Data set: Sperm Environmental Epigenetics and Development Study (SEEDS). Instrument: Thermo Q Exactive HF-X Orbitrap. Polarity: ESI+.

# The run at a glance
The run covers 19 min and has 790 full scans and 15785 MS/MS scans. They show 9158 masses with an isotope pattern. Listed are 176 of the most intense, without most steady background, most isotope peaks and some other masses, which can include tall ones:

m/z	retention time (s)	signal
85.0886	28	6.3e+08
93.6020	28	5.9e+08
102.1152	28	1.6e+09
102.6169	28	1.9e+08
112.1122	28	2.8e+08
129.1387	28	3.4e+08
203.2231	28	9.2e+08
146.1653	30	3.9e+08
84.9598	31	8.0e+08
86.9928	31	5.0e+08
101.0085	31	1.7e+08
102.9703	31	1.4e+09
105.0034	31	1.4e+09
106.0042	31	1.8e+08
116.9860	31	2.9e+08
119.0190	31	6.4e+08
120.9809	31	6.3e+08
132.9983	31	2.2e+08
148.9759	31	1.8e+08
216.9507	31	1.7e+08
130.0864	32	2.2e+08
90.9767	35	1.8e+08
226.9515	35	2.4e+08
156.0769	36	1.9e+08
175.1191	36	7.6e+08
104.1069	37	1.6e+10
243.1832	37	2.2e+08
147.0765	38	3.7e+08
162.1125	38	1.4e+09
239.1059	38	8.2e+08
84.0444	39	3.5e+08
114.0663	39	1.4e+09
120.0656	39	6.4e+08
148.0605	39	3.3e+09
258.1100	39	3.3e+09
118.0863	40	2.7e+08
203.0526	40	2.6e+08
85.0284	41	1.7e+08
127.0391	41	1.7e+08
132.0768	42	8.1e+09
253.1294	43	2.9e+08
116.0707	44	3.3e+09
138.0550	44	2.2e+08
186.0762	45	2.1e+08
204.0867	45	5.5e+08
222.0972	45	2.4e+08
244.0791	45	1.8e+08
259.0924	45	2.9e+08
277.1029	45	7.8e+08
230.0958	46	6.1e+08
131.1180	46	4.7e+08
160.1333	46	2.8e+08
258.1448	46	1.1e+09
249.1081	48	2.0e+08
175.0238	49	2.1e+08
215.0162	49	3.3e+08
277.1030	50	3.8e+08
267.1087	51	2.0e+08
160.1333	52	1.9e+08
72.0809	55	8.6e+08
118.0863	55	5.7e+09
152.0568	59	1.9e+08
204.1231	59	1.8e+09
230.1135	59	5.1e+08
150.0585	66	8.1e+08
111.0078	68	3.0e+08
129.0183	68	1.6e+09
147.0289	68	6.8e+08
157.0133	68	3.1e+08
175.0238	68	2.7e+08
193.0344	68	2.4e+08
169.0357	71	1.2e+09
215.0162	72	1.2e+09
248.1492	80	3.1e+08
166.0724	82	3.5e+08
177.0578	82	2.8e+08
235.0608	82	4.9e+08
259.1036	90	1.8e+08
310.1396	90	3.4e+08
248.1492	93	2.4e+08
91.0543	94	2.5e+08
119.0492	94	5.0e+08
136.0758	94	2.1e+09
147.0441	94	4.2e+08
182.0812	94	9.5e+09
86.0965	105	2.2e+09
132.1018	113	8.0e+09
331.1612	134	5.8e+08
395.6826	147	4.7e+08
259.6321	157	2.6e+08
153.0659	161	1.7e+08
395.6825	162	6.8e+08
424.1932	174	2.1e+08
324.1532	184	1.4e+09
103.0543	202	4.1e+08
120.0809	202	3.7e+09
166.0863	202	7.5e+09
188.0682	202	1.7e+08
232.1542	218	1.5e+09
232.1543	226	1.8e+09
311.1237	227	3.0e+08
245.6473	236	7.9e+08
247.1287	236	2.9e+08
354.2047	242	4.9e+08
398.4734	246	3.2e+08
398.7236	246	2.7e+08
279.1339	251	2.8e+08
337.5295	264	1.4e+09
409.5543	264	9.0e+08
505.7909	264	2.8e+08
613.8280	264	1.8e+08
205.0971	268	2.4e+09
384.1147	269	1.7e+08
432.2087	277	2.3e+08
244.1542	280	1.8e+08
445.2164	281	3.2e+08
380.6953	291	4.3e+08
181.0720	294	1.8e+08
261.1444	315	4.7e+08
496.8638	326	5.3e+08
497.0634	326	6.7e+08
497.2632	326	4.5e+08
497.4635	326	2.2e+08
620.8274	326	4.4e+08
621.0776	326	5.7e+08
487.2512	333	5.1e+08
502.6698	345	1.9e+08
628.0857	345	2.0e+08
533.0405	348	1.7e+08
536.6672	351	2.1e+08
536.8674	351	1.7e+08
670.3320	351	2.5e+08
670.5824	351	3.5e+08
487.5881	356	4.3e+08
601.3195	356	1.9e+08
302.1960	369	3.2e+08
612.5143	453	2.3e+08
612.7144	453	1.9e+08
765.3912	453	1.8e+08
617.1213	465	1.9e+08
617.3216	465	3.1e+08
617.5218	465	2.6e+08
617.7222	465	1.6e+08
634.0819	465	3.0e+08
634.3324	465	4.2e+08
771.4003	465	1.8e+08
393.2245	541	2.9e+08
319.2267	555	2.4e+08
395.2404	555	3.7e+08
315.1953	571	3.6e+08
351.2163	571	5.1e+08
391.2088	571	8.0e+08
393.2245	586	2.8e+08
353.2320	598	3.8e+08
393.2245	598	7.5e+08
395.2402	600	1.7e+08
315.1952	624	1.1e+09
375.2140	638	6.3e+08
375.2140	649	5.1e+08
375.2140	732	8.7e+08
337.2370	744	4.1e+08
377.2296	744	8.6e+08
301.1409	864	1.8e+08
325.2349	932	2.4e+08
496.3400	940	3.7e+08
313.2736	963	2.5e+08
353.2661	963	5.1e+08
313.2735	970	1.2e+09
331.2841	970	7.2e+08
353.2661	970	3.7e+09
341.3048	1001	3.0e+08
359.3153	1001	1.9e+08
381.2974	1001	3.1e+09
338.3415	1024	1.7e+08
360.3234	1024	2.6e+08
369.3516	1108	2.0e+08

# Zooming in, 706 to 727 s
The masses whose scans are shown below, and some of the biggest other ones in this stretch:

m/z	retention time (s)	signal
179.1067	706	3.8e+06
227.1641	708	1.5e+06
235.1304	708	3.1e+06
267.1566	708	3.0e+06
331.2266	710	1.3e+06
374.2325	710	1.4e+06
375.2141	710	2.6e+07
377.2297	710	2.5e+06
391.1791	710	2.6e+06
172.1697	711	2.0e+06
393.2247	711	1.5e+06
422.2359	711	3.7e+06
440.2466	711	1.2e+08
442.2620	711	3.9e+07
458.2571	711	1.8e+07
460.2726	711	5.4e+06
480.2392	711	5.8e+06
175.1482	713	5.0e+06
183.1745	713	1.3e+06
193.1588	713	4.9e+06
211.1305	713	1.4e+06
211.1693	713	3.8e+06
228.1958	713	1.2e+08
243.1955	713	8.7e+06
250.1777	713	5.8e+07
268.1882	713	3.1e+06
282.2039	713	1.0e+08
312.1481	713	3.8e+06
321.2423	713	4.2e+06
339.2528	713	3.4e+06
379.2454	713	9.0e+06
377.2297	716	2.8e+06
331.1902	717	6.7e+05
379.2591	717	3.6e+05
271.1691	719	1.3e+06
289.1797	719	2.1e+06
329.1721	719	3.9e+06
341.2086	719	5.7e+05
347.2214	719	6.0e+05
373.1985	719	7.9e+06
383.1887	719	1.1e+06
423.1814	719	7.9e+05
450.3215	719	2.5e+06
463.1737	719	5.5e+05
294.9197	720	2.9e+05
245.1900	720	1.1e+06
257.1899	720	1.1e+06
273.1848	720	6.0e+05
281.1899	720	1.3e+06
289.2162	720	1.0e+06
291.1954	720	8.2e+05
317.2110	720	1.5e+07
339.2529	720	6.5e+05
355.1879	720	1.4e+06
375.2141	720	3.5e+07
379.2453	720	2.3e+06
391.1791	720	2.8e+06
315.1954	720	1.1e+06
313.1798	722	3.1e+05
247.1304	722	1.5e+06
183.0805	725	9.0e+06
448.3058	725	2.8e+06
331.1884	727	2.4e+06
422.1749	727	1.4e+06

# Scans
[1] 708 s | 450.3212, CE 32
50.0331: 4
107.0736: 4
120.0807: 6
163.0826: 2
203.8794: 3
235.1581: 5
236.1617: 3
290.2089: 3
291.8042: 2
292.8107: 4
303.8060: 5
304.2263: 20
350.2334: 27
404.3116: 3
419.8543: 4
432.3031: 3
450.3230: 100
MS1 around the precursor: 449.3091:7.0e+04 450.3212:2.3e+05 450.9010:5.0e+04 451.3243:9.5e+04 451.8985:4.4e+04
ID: Ion formula C26H44NO5+; adduct and structure open. This scan alone may not settle the call. Estimated probability 0.96.
Fragment ions: 450.3230 C26H44NO5+ (precursor); 350.2334 C20H32NO4+; 304.2263 C19H30NO2+; 120.0807 C8H10N+; 107.0736 C7H9N+•

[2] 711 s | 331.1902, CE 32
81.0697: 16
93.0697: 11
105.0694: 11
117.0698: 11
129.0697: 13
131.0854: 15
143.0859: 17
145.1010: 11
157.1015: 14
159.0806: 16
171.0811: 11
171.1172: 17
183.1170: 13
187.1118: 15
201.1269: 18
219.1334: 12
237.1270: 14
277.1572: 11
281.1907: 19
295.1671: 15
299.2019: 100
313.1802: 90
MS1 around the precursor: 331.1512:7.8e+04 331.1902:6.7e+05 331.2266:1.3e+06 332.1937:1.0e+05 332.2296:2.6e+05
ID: Ion formula C20H27O4+; adduct and structure open. Estimated probability 1.00. The spectrum may be mixed.
Fragment ions: 313.1802 C20H25O3+; 237.1270 C17H17O+; 201.1269 C14H17O+; 187.1118 C13H15O+; 183.1170 C14H15+; 171.1172 C13H15+; 171.0811 C12H11O+; 159.0806 C11H11O+; 157.1015 C12H13+; 145.1010 C11H13+; 143.0859 C11H11+; 131.0854 C10H11+; 129.0697 C10H9+; 117.0698 C9H9+; 105.0694 C8H9+; 93.0697 C7H9+; 81.0697 C6H9+

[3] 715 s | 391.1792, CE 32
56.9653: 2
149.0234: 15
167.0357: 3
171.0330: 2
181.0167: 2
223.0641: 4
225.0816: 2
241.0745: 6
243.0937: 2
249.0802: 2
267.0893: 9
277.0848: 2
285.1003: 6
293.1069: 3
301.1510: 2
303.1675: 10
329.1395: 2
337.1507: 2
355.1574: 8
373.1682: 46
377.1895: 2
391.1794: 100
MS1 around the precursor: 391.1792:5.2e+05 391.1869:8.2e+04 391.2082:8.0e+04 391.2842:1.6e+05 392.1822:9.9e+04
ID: Mass differences fit H2O to 373.1682, 2 H2O to 355.1574.

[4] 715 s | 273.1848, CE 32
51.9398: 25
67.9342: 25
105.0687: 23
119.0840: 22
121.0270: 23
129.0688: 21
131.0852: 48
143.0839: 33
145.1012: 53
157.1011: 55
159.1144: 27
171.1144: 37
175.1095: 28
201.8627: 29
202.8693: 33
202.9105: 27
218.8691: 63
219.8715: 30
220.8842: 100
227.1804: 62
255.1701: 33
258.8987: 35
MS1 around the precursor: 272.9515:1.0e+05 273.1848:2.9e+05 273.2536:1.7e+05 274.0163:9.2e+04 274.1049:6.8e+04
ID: Mass differences fit CH2O2 to 227.1804. Low-mass fragments fit 157.1011 C12H13+, 145.1012 C11H13+, 131.0852 C10H11+. The spectrum may be mixed.

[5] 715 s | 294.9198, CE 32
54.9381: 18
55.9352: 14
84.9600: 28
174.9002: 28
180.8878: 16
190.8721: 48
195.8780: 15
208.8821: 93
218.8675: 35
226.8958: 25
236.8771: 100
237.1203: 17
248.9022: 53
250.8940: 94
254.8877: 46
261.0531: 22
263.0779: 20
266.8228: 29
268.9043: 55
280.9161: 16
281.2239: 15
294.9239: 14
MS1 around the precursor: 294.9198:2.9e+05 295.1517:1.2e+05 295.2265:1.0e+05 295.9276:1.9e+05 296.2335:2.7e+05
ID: Likely inorganic or metal-containing ion. Estimated probability 0.80.

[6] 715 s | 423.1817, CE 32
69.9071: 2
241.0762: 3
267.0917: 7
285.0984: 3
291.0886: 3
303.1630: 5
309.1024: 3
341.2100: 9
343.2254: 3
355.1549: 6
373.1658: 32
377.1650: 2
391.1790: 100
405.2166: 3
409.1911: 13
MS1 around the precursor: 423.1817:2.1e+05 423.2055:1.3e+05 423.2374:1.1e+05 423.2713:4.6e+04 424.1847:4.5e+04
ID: Ion formula probably C18H27N6O4S+. This ion alone may not settle the call. Some main peaks are unassigned, so the spectrum may be mixed. The spectrum may be mixed.

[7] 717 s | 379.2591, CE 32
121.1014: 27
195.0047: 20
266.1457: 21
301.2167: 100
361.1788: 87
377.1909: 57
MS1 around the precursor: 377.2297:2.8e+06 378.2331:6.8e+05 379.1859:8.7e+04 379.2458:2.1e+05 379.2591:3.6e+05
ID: Ion formula probably C21H35N2O4+. The spectrum may be mixed.

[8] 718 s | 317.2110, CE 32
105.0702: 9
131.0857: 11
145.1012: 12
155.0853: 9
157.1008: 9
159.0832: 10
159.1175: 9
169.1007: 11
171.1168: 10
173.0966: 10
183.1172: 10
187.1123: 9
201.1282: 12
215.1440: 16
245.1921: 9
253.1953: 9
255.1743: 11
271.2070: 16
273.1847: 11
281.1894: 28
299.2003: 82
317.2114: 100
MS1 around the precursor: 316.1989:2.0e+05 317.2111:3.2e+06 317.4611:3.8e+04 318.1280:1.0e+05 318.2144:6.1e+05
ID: Ion formula C20H29O3+; adduct and structure open. Estimated probability 1.00.
Fragment ions: 317.2114 C20H29O3+ (precursor); 299.2003 C20H27O2+; 281.1894 C20H25O+; 273.1847 C18H25O2+; 255.1743 C18H23O+; 253.1953 C19H25+; 215.1440 C15H19O+; 201.1282 C14H17O+; 187.1123 C13H15O+; 183.1172 C14H15+; 173.0966 C12H13O+; 171.1168 C13H15+; 169.1007 C13H13+; 159.1175 C12H15+; 157.1008 C12H13+; 155.0853 C12H11+; 145.1012 C11H13+; 131.0857 C10H11+; 105.0702 C8H9+

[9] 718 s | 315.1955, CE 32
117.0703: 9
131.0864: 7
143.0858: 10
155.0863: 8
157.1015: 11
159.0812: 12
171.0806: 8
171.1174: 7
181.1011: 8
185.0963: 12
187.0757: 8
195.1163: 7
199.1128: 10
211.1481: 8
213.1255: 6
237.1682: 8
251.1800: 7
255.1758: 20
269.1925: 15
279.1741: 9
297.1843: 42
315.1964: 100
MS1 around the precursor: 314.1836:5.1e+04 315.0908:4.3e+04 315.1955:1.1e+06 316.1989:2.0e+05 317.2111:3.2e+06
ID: Ion formula C20H27O3+; adduct and structure open. Estimated probability 1.00.
Fragment ions: 315.1964 C20H27O3+ (precursor); 297.1843 C20H25O2+; 279.1741 C20H23O+; 251.1800 C19H23+; 211.1481 C16H19+; 199.1128 C14H15O+; 195.1163 C15H15+; 187.0757 C12H11O2+; 185.0963 C13H13O+; 181.1011 C14H13+; 171.1174 C13H15+; 171.0806 C12H11O+; 159.0812 C11H11O+; 157.1015 C12H13+; 155.0863 C12H11+; 143.0858 C11H11+; 131.0864 C10H11+; 117.0703 C9H9+

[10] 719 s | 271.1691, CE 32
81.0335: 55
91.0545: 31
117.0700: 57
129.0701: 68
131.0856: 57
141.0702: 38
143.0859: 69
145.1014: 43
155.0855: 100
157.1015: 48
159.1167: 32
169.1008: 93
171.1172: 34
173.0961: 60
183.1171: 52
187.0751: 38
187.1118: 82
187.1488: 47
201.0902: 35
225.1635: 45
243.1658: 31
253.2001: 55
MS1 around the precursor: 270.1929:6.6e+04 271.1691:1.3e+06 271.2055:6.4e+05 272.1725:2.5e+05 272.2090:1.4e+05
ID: Ion formula C18H23O2+; adduct and structure open. Estimated probability 0.99.
Fragment ions: 225.1635 C17H21+; 201.0902 C13H13O2+; 187.1488 C14H19+; 187.1118 C13H15O+; 187.0751 C12H11O2+; 183.1171 C14H15+; 173.0961 C12H13O+; 171.1172 C13H15+; 169.1008 C13H13+; 159.1167 C12H15+; 157.1015 C12H13+; 155.0855 C12H11+; 145.1014 C11H13+; 143.0859 C11H11+; 141.0702 C11H9+; 131.0856 C10H11+; 129.0701 C10H9+; 117.0700 C9H9+; 91.0545 C7H7+; 81.0335 C5H5O+

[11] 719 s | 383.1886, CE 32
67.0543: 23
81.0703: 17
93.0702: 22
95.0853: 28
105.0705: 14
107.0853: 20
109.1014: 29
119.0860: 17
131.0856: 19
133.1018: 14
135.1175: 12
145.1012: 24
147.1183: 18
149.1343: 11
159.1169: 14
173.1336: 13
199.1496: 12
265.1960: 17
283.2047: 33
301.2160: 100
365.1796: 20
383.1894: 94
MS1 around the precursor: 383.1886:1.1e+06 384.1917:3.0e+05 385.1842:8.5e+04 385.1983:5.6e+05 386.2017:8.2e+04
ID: Low-mass fragments fit 159.1169 C12H15+, 145.1012 C11H13+, 135.1175 C10H15+, 133.1018 C10H13+, 131.0856 C10H11+, 119.0860 C9H11+, 109.1014 C8H13+, 107.0853 C8H11+, 105.0705 C8H9+, 95.0853 C7H11+, 93.0702 C7H9+, 81.0703 C6H9+, 67.0543 C5H7+.

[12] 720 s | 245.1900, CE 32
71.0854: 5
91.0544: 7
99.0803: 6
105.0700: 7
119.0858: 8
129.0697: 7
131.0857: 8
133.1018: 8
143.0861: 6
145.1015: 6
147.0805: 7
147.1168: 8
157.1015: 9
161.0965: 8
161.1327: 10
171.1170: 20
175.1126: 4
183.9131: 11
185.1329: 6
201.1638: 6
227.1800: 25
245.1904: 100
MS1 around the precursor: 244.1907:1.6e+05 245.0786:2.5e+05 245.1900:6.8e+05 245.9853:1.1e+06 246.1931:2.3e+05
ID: Ion formula C17H25O+; adduct and structure open. Estimated probability 0.99.
Fragment ions: 245.1904 C17H25O+ (precursor); 227.1800 C17H23+; 201.1638 C15H21+; 185.1329 C14H17+; 175.1126 C12H15O+; 171.1170 C13H15+; 161.1327 C12H17+; 161.0965 C11H13O+; 157.1015 C12H13+; 147.1168 C11H15+; 147.0805 C10H11O+; 145.1015 C11H13+; 143.0861 C11H11+; 133.1018 C10H13+; 131.0857 C10H11+; 129.0697 C10H9+; 119.0858 C9H11+; 105.0700 C8H9+; 99.0803 C6H11O+; 91.0544 C7H7+; 71.0854 C5H11+

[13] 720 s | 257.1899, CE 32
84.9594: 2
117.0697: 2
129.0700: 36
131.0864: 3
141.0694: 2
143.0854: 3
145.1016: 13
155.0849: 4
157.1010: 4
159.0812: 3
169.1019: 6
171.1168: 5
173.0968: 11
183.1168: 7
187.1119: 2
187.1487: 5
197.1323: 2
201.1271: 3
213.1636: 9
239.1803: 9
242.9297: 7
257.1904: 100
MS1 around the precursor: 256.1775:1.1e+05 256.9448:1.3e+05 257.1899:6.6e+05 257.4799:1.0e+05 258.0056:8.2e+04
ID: Ion formula C18H25O+; adduct and structure open. Estimated probability 1.00.
Fragment ions: 257.1904 C18H25O+ (precursor); 239.1803 C18H23+; 213.1636 C16H21+; 201.1271 C14H17O+; 197.1323 C15H17+; 187.1487 C14H19+; 187.1119 C13H15O+; 183.1168 C14H15+; 173.0968 C12H13O+; 171.1168 C13H15+; 169.1019 C13H13+; 159.0812 C11H11O+; 157.1010 C12H13+; 155.0849 C12H11+; 145.1016 C11H13+; 143.0854 C11H11+; 141.0694 C11H9+; 131.0864 C10H11+; 129.0700 C10H9+; 117.0697 C9H9+

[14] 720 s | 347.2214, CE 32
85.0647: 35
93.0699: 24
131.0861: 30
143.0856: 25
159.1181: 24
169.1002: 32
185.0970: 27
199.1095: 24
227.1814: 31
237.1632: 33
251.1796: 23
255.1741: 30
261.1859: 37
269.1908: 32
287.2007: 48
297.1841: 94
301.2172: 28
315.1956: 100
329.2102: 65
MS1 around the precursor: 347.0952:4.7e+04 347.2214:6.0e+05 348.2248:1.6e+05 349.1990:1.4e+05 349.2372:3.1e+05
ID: Ion formula C21H31O4+; adduct and structure open. Estimated probability 1.00.
Fragment ions: 329.2102 C21H29O3+; 315.1956 C20H27O3+; 301.2172 C20H29O2+; 297.1841 C20H25O2+; 287.2007 C19H27O2+; 269.1908 C19H25O+; 261.1859 C17H25O2+; 255.1741 C18H23O+; 251.1796 C19H23+; 237.1632 C18H21+; 185.0970 C13H13O+; 143.0856 C11H11+; 131.0861 C10H11+; 93.0699 C7H9+; 85.0647 C5H9O+

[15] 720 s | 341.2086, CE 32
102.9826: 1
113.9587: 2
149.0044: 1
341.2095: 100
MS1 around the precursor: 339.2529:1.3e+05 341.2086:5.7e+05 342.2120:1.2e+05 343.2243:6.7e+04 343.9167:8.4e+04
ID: Ion formula C20H30NaO3+; adduct and structure open. This ion alone may not settle the call.

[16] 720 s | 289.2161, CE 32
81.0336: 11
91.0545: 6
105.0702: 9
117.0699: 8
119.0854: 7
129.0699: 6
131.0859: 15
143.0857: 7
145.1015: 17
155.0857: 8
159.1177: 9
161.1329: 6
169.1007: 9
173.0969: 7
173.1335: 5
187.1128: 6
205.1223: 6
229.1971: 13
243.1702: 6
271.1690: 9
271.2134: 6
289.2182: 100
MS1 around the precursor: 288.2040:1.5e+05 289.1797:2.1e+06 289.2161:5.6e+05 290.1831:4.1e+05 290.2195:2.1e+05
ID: Ion formula C19H29O2+; adduct and structure open. Estimated probability 1.00.
Fragment ions: 289.2182 C19H29O2+ (precursor); 205.1223 C13H17O2+; 187.1128 C13H15O+; 173.1335 C13H17+; 173.0969 C12H13O+; 161.1329 C12H17+; 159.1177 C12H15+; 155.0857 C12H11+; 145.1015 C11H13+; 143.0857 C11H11+; 131.0859 C10H11+; 129.0699 C10H9+; 119.0854 C9H11+; 117.0699 C9H9+; 105.0702 C8H9+; 91.0545 C7H7+; 81.0336 C5H5O+

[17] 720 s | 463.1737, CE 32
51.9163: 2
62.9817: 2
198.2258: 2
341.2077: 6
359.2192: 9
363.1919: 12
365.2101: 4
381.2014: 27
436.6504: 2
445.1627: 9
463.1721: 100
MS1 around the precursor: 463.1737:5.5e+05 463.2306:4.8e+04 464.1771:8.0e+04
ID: Mass differences fit H2O to 445.1627. Tentative formulas, best first: C19H31N2O9S+ 0.11.

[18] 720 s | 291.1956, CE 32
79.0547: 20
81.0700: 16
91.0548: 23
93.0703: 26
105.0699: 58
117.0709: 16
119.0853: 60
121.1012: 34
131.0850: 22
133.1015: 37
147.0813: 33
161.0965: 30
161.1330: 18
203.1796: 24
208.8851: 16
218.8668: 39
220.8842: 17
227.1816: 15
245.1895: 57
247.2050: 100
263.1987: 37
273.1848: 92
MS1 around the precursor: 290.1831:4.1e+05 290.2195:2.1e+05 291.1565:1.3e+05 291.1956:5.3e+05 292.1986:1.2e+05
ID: Ion formula C18H27O3+; adduct and structure open. Estimated probability 1.00.
Fragment ions: 273.1848 C18H25O2+; 247.2050 C17H27O+; 245.1895 C17H25O+; 203.1796 C15H23+; 161.1330 C12H17+; 161.0965 C11H13O+; 147.0813 C10H11O+; 133.1015 C10H13+; 131.0850 C10H11+; 121.1012 C9H13+; 119.0853 C9H11+; 117.0709 C9H9+; 105.0699 C8H9+; 93.0703 C7H9+; 91.0548 C7H7+; 81.0700 C6H9+; 79.0547 C6H7+

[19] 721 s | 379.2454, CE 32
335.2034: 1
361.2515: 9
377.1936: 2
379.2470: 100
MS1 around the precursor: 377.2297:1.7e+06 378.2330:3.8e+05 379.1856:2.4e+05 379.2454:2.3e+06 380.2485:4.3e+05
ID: Ion formula probably C20H36NaO5+. This scan alone may not settle the call.

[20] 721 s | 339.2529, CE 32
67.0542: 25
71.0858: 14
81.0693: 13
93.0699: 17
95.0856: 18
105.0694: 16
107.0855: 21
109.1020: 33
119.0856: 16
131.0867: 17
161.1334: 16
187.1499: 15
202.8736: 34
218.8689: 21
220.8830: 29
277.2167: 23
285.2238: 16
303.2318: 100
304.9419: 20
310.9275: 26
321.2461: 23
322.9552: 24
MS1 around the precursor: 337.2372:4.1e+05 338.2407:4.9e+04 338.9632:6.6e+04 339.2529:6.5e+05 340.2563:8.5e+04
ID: Ion formula C20H35O4+; adduct and structure open. Estimated probability 1.00.
Fragment ions: 303.2318 C20H31O2+; 277.2167 C18H29O2+; 161.1334 C12H17+; 119.0856 C9H11+; 109.1020 C8H13+; 107.0855 C8H11+; 105.0694 C8H9+; 95.0856 C7H11+; 93.0699 C7H9+; 81.0693 C6H9+; 71.0858 C5H11+; 67.0542 C5H7+

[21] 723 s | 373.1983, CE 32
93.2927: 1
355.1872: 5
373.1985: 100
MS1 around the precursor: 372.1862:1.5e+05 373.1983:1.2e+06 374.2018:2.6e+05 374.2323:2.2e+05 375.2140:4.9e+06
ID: Ion formula C20H30NaO5+; adduct and structure open. This scan alone may not settle the call. Estimated probability 0.96.
Fragment ions: 373.1985 C20H30NaO5+ (precursor); 355.1872 C20H28NaO4+

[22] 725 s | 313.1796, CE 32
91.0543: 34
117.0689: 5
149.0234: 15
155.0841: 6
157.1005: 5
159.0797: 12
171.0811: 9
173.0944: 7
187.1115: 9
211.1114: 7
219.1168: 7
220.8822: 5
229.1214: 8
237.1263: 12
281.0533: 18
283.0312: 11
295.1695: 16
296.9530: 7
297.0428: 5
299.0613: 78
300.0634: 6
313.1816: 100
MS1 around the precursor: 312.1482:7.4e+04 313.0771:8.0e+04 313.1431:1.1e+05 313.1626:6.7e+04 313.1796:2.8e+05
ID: Low-mass fragments fit 91.0543 C7H7+. Commonly read as 91.0543 (benzyl or tropylium), though other structures fit. The spectrum may be mixed.

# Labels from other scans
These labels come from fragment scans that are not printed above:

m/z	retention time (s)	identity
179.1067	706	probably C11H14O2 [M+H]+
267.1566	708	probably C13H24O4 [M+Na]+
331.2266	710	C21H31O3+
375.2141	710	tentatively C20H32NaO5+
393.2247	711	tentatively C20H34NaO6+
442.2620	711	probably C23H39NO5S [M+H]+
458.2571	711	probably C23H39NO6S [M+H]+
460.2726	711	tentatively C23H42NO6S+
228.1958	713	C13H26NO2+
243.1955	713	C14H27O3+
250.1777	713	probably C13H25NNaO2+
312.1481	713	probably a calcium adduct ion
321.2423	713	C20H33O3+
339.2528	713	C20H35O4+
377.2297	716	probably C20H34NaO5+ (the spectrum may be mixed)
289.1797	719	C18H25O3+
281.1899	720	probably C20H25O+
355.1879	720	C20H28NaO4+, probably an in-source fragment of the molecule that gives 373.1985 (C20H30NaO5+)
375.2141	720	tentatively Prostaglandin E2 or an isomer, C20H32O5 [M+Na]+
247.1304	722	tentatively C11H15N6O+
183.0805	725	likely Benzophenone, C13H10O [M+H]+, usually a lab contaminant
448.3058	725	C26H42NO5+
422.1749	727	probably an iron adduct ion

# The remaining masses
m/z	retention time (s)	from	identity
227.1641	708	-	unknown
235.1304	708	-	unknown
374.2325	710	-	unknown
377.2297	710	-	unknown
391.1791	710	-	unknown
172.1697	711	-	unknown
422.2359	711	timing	probably [M+H-2H2O]+ of the molecule that gives 458.2571 (C23H39NO6S)
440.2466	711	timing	probably [M+H-H2O]+ of the molecule that gives 458.2571 (C23H39NO6S)
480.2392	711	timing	probably [M+Na]+ of the molecule that gives 458.2571 (C23H39NO6S)
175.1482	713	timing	probably [M+H-2H2O]+ of the molecule that gives 228.1958 (C13H22O2)
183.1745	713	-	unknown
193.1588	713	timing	probably [M+H-H2O]+ of the molecule that gives 228.1958 (C13H22O2)
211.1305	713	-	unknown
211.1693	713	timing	probably [M+H]+ of the molecule that gives 228.1958 (C13H22O2)
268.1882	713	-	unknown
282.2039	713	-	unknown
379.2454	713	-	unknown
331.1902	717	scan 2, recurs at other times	C20H27O4+ (the spectrum may be mixed) (perhaps background, or a peak's tail)
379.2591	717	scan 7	tentatively C21H35N2O4+ (the spectrum may be mixed)
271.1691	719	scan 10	C18H23O2+
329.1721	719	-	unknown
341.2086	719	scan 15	probably C20H30NaO3+
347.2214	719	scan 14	C21H31O4+
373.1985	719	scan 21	probably C20H30NaO5+
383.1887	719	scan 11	unknown
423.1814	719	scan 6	tentatively C18H27N6O4S+ (the spectrum may be mixed)
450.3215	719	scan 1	probably C26H44NO5+
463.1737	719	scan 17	unknown
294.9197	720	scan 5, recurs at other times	probably an inorganic or metal-containing ion (perhaps background, or a peak's tail)
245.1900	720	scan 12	C17H25O+
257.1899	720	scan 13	C18H25O+
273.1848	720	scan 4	unknown
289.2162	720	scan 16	C19H29O2+
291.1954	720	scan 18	C18H27O3+
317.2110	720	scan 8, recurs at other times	C20H29O3+ (perhaps background, or a peak's tail)
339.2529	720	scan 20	C20H35O4+
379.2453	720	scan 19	tentatively C20H36NaO5+
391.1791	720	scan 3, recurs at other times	unknown (perhaps background, or a peak's tail)
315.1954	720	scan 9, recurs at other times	C20H27O3+ (perhaps background, or a peak's tail)
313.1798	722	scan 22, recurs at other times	unknown (perhaps background, or a peak's tail)
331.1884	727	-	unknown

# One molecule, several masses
- At 711 s, 4 masses probably come from one molecule, C23H39NO6S: 458.2571 [M+H]+, 480.2392 [M+Na]+, 440.2466 [M+H-H2O]+ and 422.2359 [M+H-2H2O]+.
- At 713 s, 4 masses probably come from one molecule, C13H22O2: 228.1958 [M+NH4]+, 211.1693 [M+H]+, 193.1588 [M+H-H2O]+ and 175.1482 [M+H-2H2O]+.